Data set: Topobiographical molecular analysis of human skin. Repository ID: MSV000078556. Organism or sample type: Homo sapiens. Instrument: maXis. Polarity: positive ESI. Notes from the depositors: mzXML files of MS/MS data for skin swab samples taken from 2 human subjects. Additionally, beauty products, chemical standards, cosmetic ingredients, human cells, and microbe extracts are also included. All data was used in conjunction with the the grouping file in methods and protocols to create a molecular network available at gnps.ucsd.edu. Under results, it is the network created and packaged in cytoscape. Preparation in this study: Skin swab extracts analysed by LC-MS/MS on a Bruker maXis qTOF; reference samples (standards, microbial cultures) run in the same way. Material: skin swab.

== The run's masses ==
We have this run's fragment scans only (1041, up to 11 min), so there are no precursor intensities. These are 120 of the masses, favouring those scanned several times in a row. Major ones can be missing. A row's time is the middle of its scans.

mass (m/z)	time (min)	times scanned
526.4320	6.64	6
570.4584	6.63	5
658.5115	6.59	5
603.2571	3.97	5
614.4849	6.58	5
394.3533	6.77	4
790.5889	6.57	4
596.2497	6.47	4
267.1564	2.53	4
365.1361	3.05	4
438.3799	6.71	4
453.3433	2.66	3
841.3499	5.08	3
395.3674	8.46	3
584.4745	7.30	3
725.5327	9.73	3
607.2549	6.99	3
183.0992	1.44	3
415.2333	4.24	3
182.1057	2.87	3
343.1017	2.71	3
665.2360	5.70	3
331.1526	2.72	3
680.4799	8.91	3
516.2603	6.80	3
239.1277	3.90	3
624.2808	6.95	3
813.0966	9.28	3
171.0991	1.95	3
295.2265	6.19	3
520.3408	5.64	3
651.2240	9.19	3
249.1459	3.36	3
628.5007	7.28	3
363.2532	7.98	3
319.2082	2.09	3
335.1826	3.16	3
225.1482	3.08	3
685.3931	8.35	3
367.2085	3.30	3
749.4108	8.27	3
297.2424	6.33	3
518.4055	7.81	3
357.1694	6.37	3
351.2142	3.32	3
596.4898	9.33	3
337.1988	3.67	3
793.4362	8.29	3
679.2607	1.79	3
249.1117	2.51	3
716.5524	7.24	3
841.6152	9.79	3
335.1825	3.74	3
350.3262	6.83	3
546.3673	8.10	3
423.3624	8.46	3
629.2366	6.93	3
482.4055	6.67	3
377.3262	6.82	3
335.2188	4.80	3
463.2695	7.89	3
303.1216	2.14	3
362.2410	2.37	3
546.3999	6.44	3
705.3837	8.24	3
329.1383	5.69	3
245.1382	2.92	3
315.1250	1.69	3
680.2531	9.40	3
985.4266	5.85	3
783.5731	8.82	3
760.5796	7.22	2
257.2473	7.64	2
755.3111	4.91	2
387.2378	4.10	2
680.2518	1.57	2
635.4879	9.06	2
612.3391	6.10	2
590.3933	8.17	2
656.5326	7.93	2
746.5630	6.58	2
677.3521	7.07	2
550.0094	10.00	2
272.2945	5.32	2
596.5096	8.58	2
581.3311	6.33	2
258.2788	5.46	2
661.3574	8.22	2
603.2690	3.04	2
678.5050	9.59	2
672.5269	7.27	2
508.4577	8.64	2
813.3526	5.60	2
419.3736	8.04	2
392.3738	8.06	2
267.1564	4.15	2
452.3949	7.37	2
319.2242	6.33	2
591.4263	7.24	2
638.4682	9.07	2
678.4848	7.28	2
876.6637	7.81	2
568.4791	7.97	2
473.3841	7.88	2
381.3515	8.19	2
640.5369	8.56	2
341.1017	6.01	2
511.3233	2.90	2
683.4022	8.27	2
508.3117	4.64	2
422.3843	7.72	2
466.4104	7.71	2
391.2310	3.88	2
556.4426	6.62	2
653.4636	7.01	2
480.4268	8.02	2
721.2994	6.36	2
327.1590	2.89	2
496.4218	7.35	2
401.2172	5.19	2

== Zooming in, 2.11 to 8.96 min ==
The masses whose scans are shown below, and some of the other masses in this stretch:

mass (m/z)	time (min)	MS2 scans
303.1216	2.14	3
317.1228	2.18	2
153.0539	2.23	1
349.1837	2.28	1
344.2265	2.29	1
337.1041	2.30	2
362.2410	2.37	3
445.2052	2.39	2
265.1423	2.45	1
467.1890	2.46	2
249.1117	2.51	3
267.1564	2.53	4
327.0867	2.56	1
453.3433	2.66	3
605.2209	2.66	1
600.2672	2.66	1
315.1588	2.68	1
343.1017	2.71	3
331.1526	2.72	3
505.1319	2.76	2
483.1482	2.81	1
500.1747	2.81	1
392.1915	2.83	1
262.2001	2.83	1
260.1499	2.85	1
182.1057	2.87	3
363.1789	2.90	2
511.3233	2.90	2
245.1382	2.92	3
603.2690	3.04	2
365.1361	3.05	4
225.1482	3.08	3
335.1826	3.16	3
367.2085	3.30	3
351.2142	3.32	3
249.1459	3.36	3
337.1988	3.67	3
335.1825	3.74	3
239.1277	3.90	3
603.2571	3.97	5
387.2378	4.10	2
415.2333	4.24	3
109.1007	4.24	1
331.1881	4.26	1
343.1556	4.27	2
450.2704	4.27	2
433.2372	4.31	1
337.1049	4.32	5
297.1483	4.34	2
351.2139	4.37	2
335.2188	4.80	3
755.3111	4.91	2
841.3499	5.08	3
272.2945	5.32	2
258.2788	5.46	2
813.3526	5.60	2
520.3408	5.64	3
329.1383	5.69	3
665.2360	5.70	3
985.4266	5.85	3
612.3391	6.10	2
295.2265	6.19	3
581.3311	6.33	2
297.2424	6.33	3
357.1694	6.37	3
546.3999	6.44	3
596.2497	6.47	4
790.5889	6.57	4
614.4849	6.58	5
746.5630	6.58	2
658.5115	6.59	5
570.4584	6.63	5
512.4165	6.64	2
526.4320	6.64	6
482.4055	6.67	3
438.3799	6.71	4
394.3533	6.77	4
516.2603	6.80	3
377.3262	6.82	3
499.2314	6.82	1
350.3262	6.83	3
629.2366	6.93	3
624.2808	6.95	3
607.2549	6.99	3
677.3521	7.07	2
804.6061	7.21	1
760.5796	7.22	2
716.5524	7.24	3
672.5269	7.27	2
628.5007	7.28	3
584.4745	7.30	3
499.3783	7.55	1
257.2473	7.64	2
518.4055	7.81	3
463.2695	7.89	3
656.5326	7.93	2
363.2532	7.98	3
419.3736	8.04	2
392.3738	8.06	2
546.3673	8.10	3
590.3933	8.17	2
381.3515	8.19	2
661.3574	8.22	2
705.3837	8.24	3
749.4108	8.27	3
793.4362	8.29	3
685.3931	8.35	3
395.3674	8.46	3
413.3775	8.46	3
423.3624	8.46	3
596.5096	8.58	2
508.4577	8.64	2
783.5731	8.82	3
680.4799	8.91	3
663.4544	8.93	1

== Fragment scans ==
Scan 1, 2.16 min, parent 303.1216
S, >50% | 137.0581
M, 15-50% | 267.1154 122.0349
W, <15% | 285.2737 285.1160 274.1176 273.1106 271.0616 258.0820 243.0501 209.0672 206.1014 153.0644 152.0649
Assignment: Ion formula probably C17H19O5+.
Fragment ions: 273.1106 C16H17O4+ (loss of CH2O); 137.0581 C8H9O2+

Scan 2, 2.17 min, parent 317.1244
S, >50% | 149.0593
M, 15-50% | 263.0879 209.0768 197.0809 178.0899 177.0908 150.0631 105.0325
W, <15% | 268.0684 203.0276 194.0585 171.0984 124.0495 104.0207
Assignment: Likely formula C14H20O8 ([M+H]+, ion C14H21O8+). A better scan would help confirm this.
Fragment ions: 263.0879 C14H15O5+ (loss of 3 H2O); 197.0809 C10H13O4+; 177.0908 C11H13O2+; 149.0593 C9H9O2+; 105.0325 C7H5O+

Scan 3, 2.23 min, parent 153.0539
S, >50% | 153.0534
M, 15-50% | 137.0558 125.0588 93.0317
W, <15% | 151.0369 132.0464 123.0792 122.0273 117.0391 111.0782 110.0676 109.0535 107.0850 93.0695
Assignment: Ion formula probably C8H9O3+.

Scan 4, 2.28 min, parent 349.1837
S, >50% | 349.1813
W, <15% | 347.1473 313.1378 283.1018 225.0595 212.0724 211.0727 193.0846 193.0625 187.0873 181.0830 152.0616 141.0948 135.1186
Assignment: Ion formula probably C14H30NaO8+. Another ion of the same compound would help confirm this.

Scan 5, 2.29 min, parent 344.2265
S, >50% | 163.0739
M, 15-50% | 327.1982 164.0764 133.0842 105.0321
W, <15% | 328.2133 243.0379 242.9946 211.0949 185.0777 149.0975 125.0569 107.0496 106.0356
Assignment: Likely heptaethylene glycol, OCCOCCOCCOCCOCCOCCOCCO (C14H30O8, [M+NH4]+). Class: Organooxygen compounds. A better scan would help confirm this.
Fragment ions: 327.1982 C14H31O8+ (loss of NH3); 163.0739 C10H11O2+; 133.0842 C6H13O3+ (piece *CCOCCOCCO); 107.0496 C7H7O+; 105.0321 C7H5O+
Structure candidates for C14H30O8 [M+NH4]+, most likely first: heptaethylene glycol, OCCOCCOCCOCCOCCOCCOCCO: 84%; something else: 16%

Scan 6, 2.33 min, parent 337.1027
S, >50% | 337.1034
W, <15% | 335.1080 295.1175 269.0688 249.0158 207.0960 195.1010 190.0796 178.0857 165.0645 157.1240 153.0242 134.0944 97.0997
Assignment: Ion formula probably C18H18NaO5+. Another ion of the same compound would help confirm this.

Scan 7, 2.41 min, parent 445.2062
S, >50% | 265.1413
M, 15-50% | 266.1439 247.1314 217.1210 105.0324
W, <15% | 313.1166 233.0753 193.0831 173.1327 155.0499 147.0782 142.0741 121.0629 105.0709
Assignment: [M+H]+ of C21H32O10; probably dihydrophaseic acid 4-O-glucoside, CC(C=CC1(O)C2(C)COC1(C)CC(OC1OC(CO)C(O)C(O)C1O)C2)=CC(=O)O or a near isomer.
Fragment ions: 265.1413 C15H21O4+; 247.1314 C15H19O3+; 217.1210 C14H17O2+; 193.0831 C11H13O3+; 173.1327 C13H17+; 155.0499 C11H7O+; 147.0782 C10H11O+; 121.0629 C8H9O+; 105.0709 C8H9+; 105.0324 C7H5O+

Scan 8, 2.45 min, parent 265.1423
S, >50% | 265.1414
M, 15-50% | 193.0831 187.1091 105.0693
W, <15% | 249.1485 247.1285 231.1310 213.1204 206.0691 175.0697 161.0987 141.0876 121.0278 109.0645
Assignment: Ion formula probably C15H21O4+. A better scan would help confirm this.

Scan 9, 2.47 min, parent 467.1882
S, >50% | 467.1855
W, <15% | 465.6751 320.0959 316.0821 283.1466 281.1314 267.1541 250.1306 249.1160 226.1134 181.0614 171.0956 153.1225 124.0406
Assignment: Elutes with scan 7, and the two masses fit one molecule, C21H32O10, as [M+H]+ there and [M+Na]+ here. [M+Na]+ of C21H32O10; a weak lead is dihydrophaseic acid 4-O-glucoside, CC(C=CC1(O)C2(C)COC1(C)CC(OC1OC(CO)C(O)C(O)C1O)C2)=CC(=O)O or something close to it. Another ion of the same compound would help confirm this.
Fragment ions: 467.1855 C21H32NaO10+ (precursor); 281.1314 C13H22NaO5+; 267.1541 C13H24NaO4+; 181.0614 C11H10NaO+; 153.1225 C8H18NaO+

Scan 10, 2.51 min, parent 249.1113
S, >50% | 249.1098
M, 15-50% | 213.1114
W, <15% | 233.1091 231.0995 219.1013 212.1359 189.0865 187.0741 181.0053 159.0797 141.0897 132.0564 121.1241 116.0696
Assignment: Ion formula probably C14H17O4+.

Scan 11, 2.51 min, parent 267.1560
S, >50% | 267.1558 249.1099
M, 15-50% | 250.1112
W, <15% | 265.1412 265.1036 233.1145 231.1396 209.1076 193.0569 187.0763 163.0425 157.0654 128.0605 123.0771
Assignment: Ion formula probably C15H23O4+. A better scan would help confirm this.

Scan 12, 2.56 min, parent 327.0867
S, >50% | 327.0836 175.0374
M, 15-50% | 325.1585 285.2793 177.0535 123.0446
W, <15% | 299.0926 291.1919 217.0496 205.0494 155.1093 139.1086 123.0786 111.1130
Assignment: Ion formula probably C18H15O6+.

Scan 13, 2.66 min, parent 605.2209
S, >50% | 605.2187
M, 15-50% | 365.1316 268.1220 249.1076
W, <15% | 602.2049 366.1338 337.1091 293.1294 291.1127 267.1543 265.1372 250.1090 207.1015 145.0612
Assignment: [M+Na]+ of C28H38O13; a weak lead is Lyoniresinol 9'-glucoside, COc1cc(C2c3c(cc(OC)c(O)c3OC)CC(CO)C2COC2OC(CO)C(O)C(O)C2O)cc(OC)c1O or something close to it.
Fragment ions: 605.2187 C28H38NaO13+ (precursor); 365.1316 C20H22NaO5+; 267.1543 C13H24NaO4+; 265.1372 C13H22NaO4+; 249.1076 C12H18NaO4+; 207.1015 C12H15O3+; 145.0612 C8H10NaO+

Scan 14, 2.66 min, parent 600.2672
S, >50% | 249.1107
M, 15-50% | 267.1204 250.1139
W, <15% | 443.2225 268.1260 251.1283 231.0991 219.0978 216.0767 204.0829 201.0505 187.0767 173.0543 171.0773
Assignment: Comes out with scan 13, and the two masses fit one molecule, C28H38O13, as [M+Na]+ there and [M+NH4]+ here. [M+NH4]+ of C28H38O13; a weak lead is Lyoniresinol 9'-glucoside, COc1cc(C2c3c(cc(OC)c(O)c3OC)CC(CO)C2COC2OC(CO)C(O)C(O)C2O)cc(OC)c1O or something close to it. Class: Lignan glycosides.
Fragment ions: 443.2225 C22H35O9+; 267.1204 C14H19O5+; 251.1283 C14H19O4+; 249.1107 C14H17O4+; 231.0991 C14H15O3+; 219.0978 C13H15O3+

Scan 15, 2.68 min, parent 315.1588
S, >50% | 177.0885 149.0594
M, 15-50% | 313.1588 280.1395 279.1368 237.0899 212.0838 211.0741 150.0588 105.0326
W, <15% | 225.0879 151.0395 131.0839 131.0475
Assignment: Ion formula probably C19H23O4+.
Fragment ions: 279.1368 C19H19O2+ (loss of 2 H2O); 237.0899 C16H13O2+; 225.0879 C15H13O2+ (loss of C4H10O2); 211.0741 C14H11O2+; 177.0885 C11H13O2+; 151.0395 C8H7O3+; 149.0594 C9H9O2+; 131.0839 C10H11+; 131.0475 C9H7O+; 105.0326 C7H5O+

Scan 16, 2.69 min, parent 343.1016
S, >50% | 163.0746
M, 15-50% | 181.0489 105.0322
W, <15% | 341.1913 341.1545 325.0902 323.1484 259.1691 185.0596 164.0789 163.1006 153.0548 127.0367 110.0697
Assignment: Likely formula C15H20O10 ([M+H-H2O]+, ion C15H19O9+). A better scan would help confirm this.
Fragment ions: 325.0902 C15H17O8+ (loss of H2O); 185.0596 C12H9O2+; 181.0489 C9H9O4+; 163.0746 C10H11O2+; 127.0367 C6H7O3+; 105.0322 C7H5O+
Structure candidates for C15H20O10 [M+H-H2O]+, most likely first: COc1cc(C(=O)OCC2OC(O)C(O)C(O)C2O)cc(OC)c1O: 42%; Benzoic acid + 1O, 2MeO, O-Hex, COc1cc(C(=O)OC2OC(CO)C(O)C(O)C2O)cc(OC)c1O: 8%; COc1cc(C(=O)OC2C(O)OC(CO)C(O)C2O)cc(OC)c1O: 4%; COc1cc(C(=O)OCC(O)C(O)C(O)C(O)C=O)cc(OC)c1O (in silico): 3%; something else: 43%

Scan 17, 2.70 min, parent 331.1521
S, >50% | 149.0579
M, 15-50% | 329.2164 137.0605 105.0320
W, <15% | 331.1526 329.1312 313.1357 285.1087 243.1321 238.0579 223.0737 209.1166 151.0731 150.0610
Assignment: Likely formula C19H22O5 ([M+H]+, ion C19H23O5+). A better scan would help confirm this.
Fragment ions: 331.1526 C19H23O5+ (precursor); 285.1087 C17H17O4+ (loss of C2H6O); 209.1166 C12H17O3+; 151.0731 C9H11O2+; 149.0579 C9H9O2+; 137.0605 C8H9O2+; 105.0320 C7H5O+

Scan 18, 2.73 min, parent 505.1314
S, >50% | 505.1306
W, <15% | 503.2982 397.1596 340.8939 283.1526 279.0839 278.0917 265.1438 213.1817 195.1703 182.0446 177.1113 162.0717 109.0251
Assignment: The ion is C22H26NaO12+. Another ion of the same compound would help confirm this.

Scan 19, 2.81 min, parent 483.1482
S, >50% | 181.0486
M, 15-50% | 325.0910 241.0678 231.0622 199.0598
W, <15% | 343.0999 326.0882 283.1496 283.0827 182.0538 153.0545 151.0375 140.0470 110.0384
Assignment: [M+H]+ of C22H26O12; a weak lead is 4-Hydroxy-2-methoxyphenol 1-O-(6-O-syringoyl)glucoside, COc1cc(O)ccc1OC1OC(COC(=O)c2cc(OC)c(O)c(OC)c2)C(O)C(O)C1O or something close to it. Class: Tannins.
Fragment ions: 343.0999 C15H19O9+; 325.0910 C15H17O8+; 283.1496 C15H23O5+; 283.0827 C13H15O7+; 241.0678 C11H13O6+; 231.0622 C13H11O4+; 199.0598 C9H11O5+; 181.0486 C9H9O4+; 153.0545 C8H9O3+; 151.0375 C8H7O3+
Structure candidates for C22H26O12 [M+H]+, most likely first: 4-Hydroxy-2-methoxyphenol 1-O-(6-O-syringoyl)glucoside, COc1cc(O)ccc1OC1OC(COC(=O)c2cc(OC)c(O)c(OC)c2)C(O)C(O)C1O: 19%; COc1cc(OC2OC(COC(=O)c3cc(OC)c(O)c(OC)c3)C(O)C(O)C2O)ccc1O: 18%; something else: 63%

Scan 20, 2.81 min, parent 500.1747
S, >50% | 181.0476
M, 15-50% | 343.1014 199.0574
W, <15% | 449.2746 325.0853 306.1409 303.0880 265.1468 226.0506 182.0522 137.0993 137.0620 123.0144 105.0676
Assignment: Appears at about the same time as scan 19, and together they fit one molecule, C22H26O12, as [M+H]+ there and [M+NH4]+ here. The ion is then C22H30NO12+.
Fragment ions: 343.1014 C15H19O9+; 226.0506 C13H8NO3+; 199.0574 C9H11O5+; 181.0476 C9H9O4+; 105.0676 C8H9+
Structure candidates for C22H26O12 [M+NH4]+, most likely first: 4-Hydroxy-2-methoxyphenol 1-O-(6-O-syringoyl)glucoside, COc1cc(O)ccc1OC1OC(COC(=O)c2cc(OC)c(O)c(OC)c2)C(O)C(O)C1O: 30%; COc1cc(OC2OC(COC(=O)c3cc(OC)c(O)c(OC)c3)C(O)C(O)C2O)ccc1O: 11%; COc1ccc(OC2OC(COC(=O)c3cc(OC)c(O)c(OC)c3)C(O)C(O)C2O)c(O)c1: 7%; something else: 52%

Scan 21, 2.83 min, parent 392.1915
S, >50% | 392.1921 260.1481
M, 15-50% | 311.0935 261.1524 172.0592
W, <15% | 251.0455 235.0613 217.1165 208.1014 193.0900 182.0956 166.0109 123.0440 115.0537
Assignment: Likely formula C18H25N5O5 ([M+H]+, ion C18H26N5O5+). Class: Purine nucleosides. A better scan would help confirm this.
Fragment ions: 392.1921 C18H26N5O5+ (precursor); 217.1165 C9H17N2O4+; 208.1014 C5H14N5O4+; 193.0900 C5H13N4O4+; 182.0956 C13H12N+; 123.0440 C7H7O2+; 115.0537 C9H7+
Structure candidates for C18H25N5O5 [M+H]+, most likely first: CCCCCC(O)c1cnc2c3ncn(C4OC(CO)C(O)C4O)c3ncn12 (in silico): 16%; CCCCCC(O)C#Cc1nc(N)c2ncn(C3OC(CO)C(O)C3O)c2n1: 9%; something else: 75%

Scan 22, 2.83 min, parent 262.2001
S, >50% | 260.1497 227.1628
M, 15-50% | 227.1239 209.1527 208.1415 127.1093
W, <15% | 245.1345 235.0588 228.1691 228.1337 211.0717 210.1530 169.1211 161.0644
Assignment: The ion is C13H28NO4+. A better scan would help confirm this.

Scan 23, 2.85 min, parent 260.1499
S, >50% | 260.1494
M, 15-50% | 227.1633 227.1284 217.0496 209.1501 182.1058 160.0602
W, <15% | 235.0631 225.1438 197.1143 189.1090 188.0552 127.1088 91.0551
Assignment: Ion formula probably C13H18N5O+. A better scan would help confirm this.

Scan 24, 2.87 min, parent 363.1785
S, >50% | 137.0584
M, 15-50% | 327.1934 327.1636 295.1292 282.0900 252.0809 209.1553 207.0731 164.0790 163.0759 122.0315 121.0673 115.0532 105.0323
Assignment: Ion formula probably C20H27O6+. Some main peaks are unassigned, so the spectrum may be mixed.

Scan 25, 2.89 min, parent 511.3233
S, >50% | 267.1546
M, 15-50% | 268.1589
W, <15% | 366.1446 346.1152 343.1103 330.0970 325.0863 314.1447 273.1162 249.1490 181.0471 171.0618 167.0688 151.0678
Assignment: The ion is C26H48NaO8+. A better scan would help confirm this.
Fragment ions: 249.1490 C15H21O3+; 171.0618 C6H12NaO4+

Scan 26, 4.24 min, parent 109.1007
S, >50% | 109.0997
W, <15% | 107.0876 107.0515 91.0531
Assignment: Ion formula probably C8H13+. A better scan would help confirm this.

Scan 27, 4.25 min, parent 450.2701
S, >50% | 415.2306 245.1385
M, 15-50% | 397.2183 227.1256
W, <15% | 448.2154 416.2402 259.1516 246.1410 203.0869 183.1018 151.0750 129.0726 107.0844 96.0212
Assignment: Ion formula probably C21H40NO9+.
Fragment ions: 415.2306 C21H35O8+ (loss of H2O + NH3); 397.2183 C21H33O7+ (loss of 2 H2O + NH3); 259.1516 C13H23O5+; 245.1385 C12H21O5+; 227.1256 C12H19O4+; 183.1018 C10H15O3+; 151.0750 C9H11O2+; 107.0844 C8H11+

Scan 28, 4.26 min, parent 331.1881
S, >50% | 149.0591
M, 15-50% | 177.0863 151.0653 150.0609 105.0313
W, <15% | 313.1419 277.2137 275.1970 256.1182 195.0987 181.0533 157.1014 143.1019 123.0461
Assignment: Ion formula probably C18H28NaO4+. A better scan would help confirm this.
Fragment ions: 177.0863 C9H14NaO2+; 157.1014 C12H13+; 149.0591 C9H9O2+

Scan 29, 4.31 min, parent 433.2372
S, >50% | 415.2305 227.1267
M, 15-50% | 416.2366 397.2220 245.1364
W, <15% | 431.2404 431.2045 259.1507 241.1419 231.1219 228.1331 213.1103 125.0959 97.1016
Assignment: Ion formula probably C21H37O9+.
Fragment ions: 415.2305 C21H35O8+ (loss of H2O); 397.2220 C21H33O7+ (loss of 2 H2O); 259.1507 C13H23O5+; 245.1364 C12H21O5+; 241.1419 C13H21O4+; 231.1219 C11H19O5+; 227.1267 C12H19O4+; 213.1103 C11H17O4+; 125.0959 C8H13O+; 97.1016 C7H13+

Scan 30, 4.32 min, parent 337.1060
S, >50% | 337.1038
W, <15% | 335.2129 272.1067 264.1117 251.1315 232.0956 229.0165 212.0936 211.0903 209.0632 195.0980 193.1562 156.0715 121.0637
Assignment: Ion formula probably C18H18NaO5+. Another ion of the same compound would help confirm this.

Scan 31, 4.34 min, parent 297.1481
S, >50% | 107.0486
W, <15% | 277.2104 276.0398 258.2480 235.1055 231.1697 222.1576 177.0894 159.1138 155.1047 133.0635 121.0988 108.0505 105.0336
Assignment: Likely formula C19H20O3 ([M+H]+, ion C19H21O3+).
Fragment ions: 177.0894 C11H13O2+; 155.1047 C9H15O2+; 133.0635 C9H9O+; 107.0486 C7H7O+; 105.0336 C7H5O+
Structure candidates for C19H20O3 [M+H]+, most likely first: Platyphyllenone, O=C(C=CCCc1ccc(O)cc1)CCc1ccc(O)cc1: 21%; something else: 79%

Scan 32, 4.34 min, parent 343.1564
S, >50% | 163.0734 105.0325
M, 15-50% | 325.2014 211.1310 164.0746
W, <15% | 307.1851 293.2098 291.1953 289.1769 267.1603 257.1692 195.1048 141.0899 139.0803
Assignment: [M+H]+ of C20H22O5; probably Di(propylene glycol) dibenzoate, CC(COCC(C)OC(=O)c1ccccc1)OC(=O)c1ccccc1 or a near isomer.
Fragment ions: 211.1310 C12H19O3+; 163.0734 C10H11O2+; 141.0899 C8H13O2+; 105.0325 C7H5O+
Structure candidates for C20H22O5 [M+H]+, most likely first: Di(propylene glycol) dibenzoate, CC(COCC(C)OC(=O)c1ccccc1)OC(=O)c1ccccc1: 43%; 2-(2-benzoyloxypropoxy)propyl benzoate, CC(COC(=O)c1ccccc1)OCC(C)OC(=O)c1ccccc1: 21%; 3-(3-benzoyloxypropoxy)propyl benzoate, O=C(OCCCOCCCOC(=O)c1ccccc1)c1ccccc1: 10%; 3-(2-benzoyloxypropoxy)propyl benzoate, CC(COCCCOC(=O)c1ccccc1)OC(=O)c1ccccc1: 3%; something else: 23%

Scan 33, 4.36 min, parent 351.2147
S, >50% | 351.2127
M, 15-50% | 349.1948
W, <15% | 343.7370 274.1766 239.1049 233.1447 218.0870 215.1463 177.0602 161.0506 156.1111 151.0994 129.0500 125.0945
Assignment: Ion formula probably C18H32NaO5+. Another ion of the same compound would help confirm this.

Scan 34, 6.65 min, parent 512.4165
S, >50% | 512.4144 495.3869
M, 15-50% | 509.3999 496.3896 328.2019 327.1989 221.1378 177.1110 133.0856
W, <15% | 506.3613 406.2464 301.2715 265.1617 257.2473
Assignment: Likely formula C26H54O8 ([M+NH4]+, ion C26H58NO8+). Class: Organooxygen compounds.
Fragment ions: 512.4144 C26H58NO8+ (precursor); 495.3869 C26H55O8+ (loss of NH3); 327.1989 C14H31O8+; 265.1617 C12H25O6+; 257.2473 C16H33O2+; 221.1378 C10H21O5+; 177.1110 C8H17O4+; 133.0856 C6H13O3+
Structure candidates for C26H54O8 [M+NH4]+, most likely first: Dodecylheptaglycol, CCCCCCCCCCCCOCCOCCOCCOCCOCCOCCOCCO: 42%; something else: 58%

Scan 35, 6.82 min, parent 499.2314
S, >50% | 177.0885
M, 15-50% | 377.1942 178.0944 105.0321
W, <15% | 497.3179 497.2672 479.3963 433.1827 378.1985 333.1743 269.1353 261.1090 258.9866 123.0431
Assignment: The ion is C28H35O8+. Another ion of the same compound would help confirm this.
Fragment ions: 433.1827 C23H29O8+ (loss of C5H6); 377.1942 C21H29O6+; 269.1353 C14H21O5+; 261.1090 C15H17O4+; 177.0885 C11H13O2+; 123.0431 C7H7O2+; 105.0321 C7H5O+

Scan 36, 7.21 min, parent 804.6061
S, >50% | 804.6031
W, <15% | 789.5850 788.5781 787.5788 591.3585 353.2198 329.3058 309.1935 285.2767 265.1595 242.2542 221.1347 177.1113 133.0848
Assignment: The ion is C40H86NO14+. Class: Organooxygen compounds.
Fragment ions: 804.6031 C40H86NO14+ (precursor); 787.5788 C40H83O14+ (loss of NH3); 591.3585 C26H55O14+; 285.2767 C18H37O2+; 265.1595 C19H21O+; 221.1347 C10H21O5+; 177.1113 C8H17O4+; 133.0848 C6H13O3+

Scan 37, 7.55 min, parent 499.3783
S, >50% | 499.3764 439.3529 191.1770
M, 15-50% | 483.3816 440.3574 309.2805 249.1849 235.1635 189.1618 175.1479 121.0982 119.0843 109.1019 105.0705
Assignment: The ion is C32H51O4+.
Fragment ions: 499.3764 C32H51O4+ (precursor); 439.3529 C30H47O2+ (loss of C2H4O2); 309.2805 C20H37O2+; 249.1849 C16H25O2+; 191.1770 C14H23+; 189.1618 C14H21+; 175.1479 C13H19+; 119.0843 C9H11+; 109.1019 C8H13+; 105.0705 C8H9+

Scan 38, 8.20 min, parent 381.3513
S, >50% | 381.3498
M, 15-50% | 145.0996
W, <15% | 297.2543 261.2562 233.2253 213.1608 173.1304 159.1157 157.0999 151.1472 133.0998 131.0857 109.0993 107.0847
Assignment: The ion is C28H45+. Class: Steroids and steroid derivatives.
Fragment ions: 381.3498 C28H45+ (precursor); 297.2543 C22H33+ (loss of C6H12); 261.2562 C19H33+; 233.2253 C17H29+; 213.1608 C16H21+; 173.1304 C13H17+; 159.1157 C12H15+; 157.0999 C12H13+; 151.1472 C11H19+; 145.0996 C11H13+; 133.0998 C10H13+; 131.0857 C10H11+; 109.0993 C8H13+; 107.0847 C8H11+

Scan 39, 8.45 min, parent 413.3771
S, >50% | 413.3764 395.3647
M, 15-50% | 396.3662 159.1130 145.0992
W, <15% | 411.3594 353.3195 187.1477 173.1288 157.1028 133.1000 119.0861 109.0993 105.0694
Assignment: The ion is C29H49O+.
Fragment ions: 413.3764 C29H49O+ (precursor); 395.3647 C29H47+ (loss of H2O); 353.3195 C26H41+ (loss of C3H8O); 187.1477 C14H19+; 145.0992 C11H13+; 133.1000 C10H13+; 119.0861 C9H11+; 109.0993 C8H13+; 105.0694 C8H9+

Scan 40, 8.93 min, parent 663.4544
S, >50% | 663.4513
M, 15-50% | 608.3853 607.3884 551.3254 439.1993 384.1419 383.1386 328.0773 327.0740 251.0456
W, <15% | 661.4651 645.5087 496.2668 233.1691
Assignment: The ion is C42H64O4P+.
Fragment ions: 663.4513 C42H64O4P+ (precursor); 607.3884 C38H56O4P+ (loss of C4H8); 551.3254 C34H48O4P+; 439.1993 C26H32O4P+; 383.1386 C22H24O4P+; 327.0740 C18H16O4P+
Structure candidates for C42H63O4P [M+H]+, most likely first: Tris(2,4-di-tert-butylphenyl)phosphate, CC(C)(C)c1ccc(OP(=O)(Oc2ccc(C(C)(C)C)cc2C(C)(C)C)Oc2ccc(C(C)(C)C)cc2C(C)(C)C)c(C(C)(C)C)c1: 43%; something else: 57%

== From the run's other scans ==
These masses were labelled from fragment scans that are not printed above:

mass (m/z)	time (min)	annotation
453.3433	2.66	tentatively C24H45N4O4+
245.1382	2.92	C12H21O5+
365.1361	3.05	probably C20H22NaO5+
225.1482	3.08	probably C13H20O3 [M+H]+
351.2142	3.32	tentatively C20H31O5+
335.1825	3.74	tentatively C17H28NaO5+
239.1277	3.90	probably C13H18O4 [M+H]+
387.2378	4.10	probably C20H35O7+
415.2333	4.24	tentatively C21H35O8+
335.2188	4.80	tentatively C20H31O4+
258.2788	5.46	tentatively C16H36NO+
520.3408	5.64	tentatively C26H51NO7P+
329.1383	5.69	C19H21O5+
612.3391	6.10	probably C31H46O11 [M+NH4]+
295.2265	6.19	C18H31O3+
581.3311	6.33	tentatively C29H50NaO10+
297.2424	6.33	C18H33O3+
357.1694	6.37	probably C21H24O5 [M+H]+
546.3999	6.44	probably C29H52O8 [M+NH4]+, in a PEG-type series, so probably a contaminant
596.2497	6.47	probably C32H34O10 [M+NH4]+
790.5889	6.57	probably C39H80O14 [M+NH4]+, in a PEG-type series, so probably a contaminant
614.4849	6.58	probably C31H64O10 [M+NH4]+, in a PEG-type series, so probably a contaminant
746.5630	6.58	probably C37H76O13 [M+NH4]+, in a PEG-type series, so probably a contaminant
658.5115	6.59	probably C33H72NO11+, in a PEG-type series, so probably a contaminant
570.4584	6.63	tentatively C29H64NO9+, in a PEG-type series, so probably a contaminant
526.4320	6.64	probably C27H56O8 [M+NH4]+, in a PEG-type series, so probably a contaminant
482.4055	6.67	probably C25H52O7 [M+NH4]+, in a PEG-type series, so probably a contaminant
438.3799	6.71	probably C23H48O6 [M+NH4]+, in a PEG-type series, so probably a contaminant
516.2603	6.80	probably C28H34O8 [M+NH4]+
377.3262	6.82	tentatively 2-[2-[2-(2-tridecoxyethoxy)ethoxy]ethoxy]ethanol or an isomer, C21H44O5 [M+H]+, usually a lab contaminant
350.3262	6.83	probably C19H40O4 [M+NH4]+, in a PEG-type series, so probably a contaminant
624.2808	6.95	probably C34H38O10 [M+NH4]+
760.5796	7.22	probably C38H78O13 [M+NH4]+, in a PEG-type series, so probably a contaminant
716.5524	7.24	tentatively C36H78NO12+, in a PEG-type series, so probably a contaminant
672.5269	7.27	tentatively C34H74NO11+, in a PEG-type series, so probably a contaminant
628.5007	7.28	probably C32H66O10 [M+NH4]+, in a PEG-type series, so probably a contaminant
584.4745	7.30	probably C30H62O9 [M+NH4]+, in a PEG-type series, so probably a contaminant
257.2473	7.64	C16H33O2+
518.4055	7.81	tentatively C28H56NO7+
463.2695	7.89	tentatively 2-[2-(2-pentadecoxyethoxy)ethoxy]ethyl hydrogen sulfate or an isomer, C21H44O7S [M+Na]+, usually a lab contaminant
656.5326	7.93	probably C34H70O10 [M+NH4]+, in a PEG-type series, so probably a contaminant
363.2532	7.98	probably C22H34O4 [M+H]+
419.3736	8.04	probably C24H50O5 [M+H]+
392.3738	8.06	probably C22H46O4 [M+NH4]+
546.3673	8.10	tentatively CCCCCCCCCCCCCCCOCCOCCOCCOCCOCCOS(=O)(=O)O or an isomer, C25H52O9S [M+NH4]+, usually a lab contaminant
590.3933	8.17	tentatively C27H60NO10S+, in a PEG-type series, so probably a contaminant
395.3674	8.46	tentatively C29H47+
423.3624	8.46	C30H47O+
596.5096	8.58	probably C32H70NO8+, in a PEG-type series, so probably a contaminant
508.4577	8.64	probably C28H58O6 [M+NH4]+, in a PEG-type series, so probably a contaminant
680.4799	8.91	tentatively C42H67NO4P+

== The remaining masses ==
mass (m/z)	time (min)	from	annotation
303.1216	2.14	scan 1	tentatively C17H19O5+
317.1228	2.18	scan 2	probably C14H20O8 [M+H]+
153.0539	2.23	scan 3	tentatively C8H9O3+
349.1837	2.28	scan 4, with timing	probably [M+Na]+ of the molecule that gives 344.2265 (likely heptaethylene glycol), usually a lab contaminant
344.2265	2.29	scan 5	likely heptaethylene glycol, C14H30O8 [M+NH4]+, usually a lab contaminant
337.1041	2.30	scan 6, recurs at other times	tentatively C18H18NaO5+ (perhaps background, or a peak's tail)
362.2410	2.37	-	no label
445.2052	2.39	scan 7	likely dihydrophaseic acid 4-O-glucoside or an isomer, C21H32O10 [M+H]+
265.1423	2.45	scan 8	tentatively C15H21O4+
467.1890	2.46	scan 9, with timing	probably [M+Na]+ of the molecule that gives 445.2052 (likely dihydrophaseic acid 4-O-glucoside or an isomer)
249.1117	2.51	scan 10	tentatively C14H17O4+
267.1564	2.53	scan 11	tentatively C15H23O4+
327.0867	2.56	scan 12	tentatively C18H15O6+
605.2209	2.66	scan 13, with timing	probably [M+Na]+ of the molecule that gives 600.2672 (tentatively Lyoniresinol 9'-glucoside or an isomer)
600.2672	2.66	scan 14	tentatively Lyoniresinol 9'-glucoside or an isomer, C28H38O13 [M+NH4]+
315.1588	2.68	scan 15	tentatively C19H23O4+
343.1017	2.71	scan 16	probably C15H20O10 [M+H-H2O]+
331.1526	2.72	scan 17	probably C19H22O5 [M+H]+
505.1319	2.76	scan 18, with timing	probably [M+Na]+ of the molecule that gives 483.1482 (C22H26O12)
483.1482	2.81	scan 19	tentatively 4-Hydroxy-2-methoxyphenol 1-O-(6-O-syringoyl)glucoside or an isomer, C22H26O12 [M+H]+
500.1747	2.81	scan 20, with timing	probably [M+NH4]+ of the molecule that gives 483.1482 (C22H26O12)
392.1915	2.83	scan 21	probably C18H25N5O5 [M+H]+
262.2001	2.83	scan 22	probably C13H28NO4+
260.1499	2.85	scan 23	tentatively C13H18N5O+
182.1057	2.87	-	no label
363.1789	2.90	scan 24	tentatively C20H27O6+ (the spectrum may be mixed)
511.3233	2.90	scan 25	probably C26H48NaO8+
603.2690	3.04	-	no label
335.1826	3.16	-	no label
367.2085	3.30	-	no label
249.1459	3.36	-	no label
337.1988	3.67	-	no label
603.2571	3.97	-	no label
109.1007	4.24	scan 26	tentatively C8H13+
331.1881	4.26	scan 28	tentatively C18H28NaO4+
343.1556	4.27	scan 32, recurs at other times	likely Di(propylene glycol) dibenzoate or an isomer, C20H22O5 [M+H]+, usually a lab contaminant (perhaps background, or a peak's tail)
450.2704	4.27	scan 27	tentatively C21H40NO9+
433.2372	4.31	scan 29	tentatively C21H37O9+
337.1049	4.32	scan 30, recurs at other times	tentatively C18H18NaO5+ (perhaps background, or a peak's tail)
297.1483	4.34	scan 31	probably C19H20O3 [M+H]+
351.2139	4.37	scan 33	tentatively C18H32NaO5+
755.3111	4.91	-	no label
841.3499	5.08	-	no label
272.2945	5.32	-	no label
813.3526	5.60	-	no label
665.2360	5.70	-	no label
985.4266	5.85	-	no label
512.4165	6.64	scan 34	probably C26H54O8 [M+NH4]+, in a PEG-type series, so probably a contaminant
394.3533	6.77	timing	probably [M+NH4]+ of the molecule that gives 377.3262 (C21H44O5), usually a lab contaminant
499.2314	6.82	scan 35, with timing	probably [M+H]+ of the molecule that gives 516.2603 (C28H34O8)
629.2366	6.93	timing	probably [M+Na]+ of the molecule that gives 624.2808 (C34H38O10)
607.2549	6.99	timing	probably [M+H]+ of the molecule that gives 624.2808 (C34H38O10)
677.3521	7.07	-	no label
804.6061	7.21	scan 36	C40H86NO14+, in a PEG-type series, so probably a contaminant
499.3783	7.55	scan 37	C32H51O4+
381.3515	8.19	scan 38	C28H45+
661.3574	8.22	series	likely an ethoxylated polymer, in a series 44.026 Da apart in neutral mass
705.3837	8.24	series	likely an ethoxylated polymer, in a series 44.026 Da apart in neutral mass
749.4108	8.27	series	likely an ethoxylated polymer, in a series 44.026 Da apart in neutral mass
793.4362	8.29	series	likely an ethoxylated polymer, in a series 44.026 Da apart in neutral mass
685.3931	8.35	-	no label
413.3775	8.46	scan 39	C29H49O+
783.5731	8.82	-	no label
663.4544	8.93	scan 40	C42H64O4P+

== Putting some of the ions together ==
- At 2.29 min, 2 masses probably come from one molecule, likely heptaethylene glycol (C14H30O8), usually a lab contaminant: 344.2265 [M+NH4]+ and 349.1837 [M+Na]+.
- At 2.39 min, 2 masses probably come from one molecule, likely dihydrophaseic acid 4-O-glucoside or an isomer (C21H32O10): 445.2052 [M+H]+ and 467.1890 [M+Na]+.
- At 2.66 min, 2 masses probably come from one molecule, tentatively Lyoniresinol 9'-glucoside or an isomer (C28H38O13): 600.2672 [M+NH4]+ and 605.2209 [M+Na]+.
- At 2.81 min, 3 masses probably come from one molecule, tentatively 4-Hydroxy-2-methoxyphenol 1-O-(6-O-syringoyl)glucoside or an isomer (C22H26O12): 483.1482 [M+H]+, 505.1319 [M+Na]+ and 500.1747 [M+NH4]+.
- At 6.80 min, 2 masses probably come from one molecule, C28H34O8: 516.2603 [M+NH4]+ and 499.2314 [M+H]+.
- At 6.82 min, 2 masses probably come from one molecule, tentatively 2-[2-[2-(2-tridecoxyethoxy)ethoxy]ethoxy]ethanol or an isomer (C21H44O5), usually a lab contaminant: 377.3262 [M+H]+ and 394.3533 [M+NH4]+.
- At 6.95 min, 3 masses probably come from one molecule, C34H38O10: 624.2808 [M+NH4]+, 607.2549 [M+H]+ and 629.2366 [M+Na]+.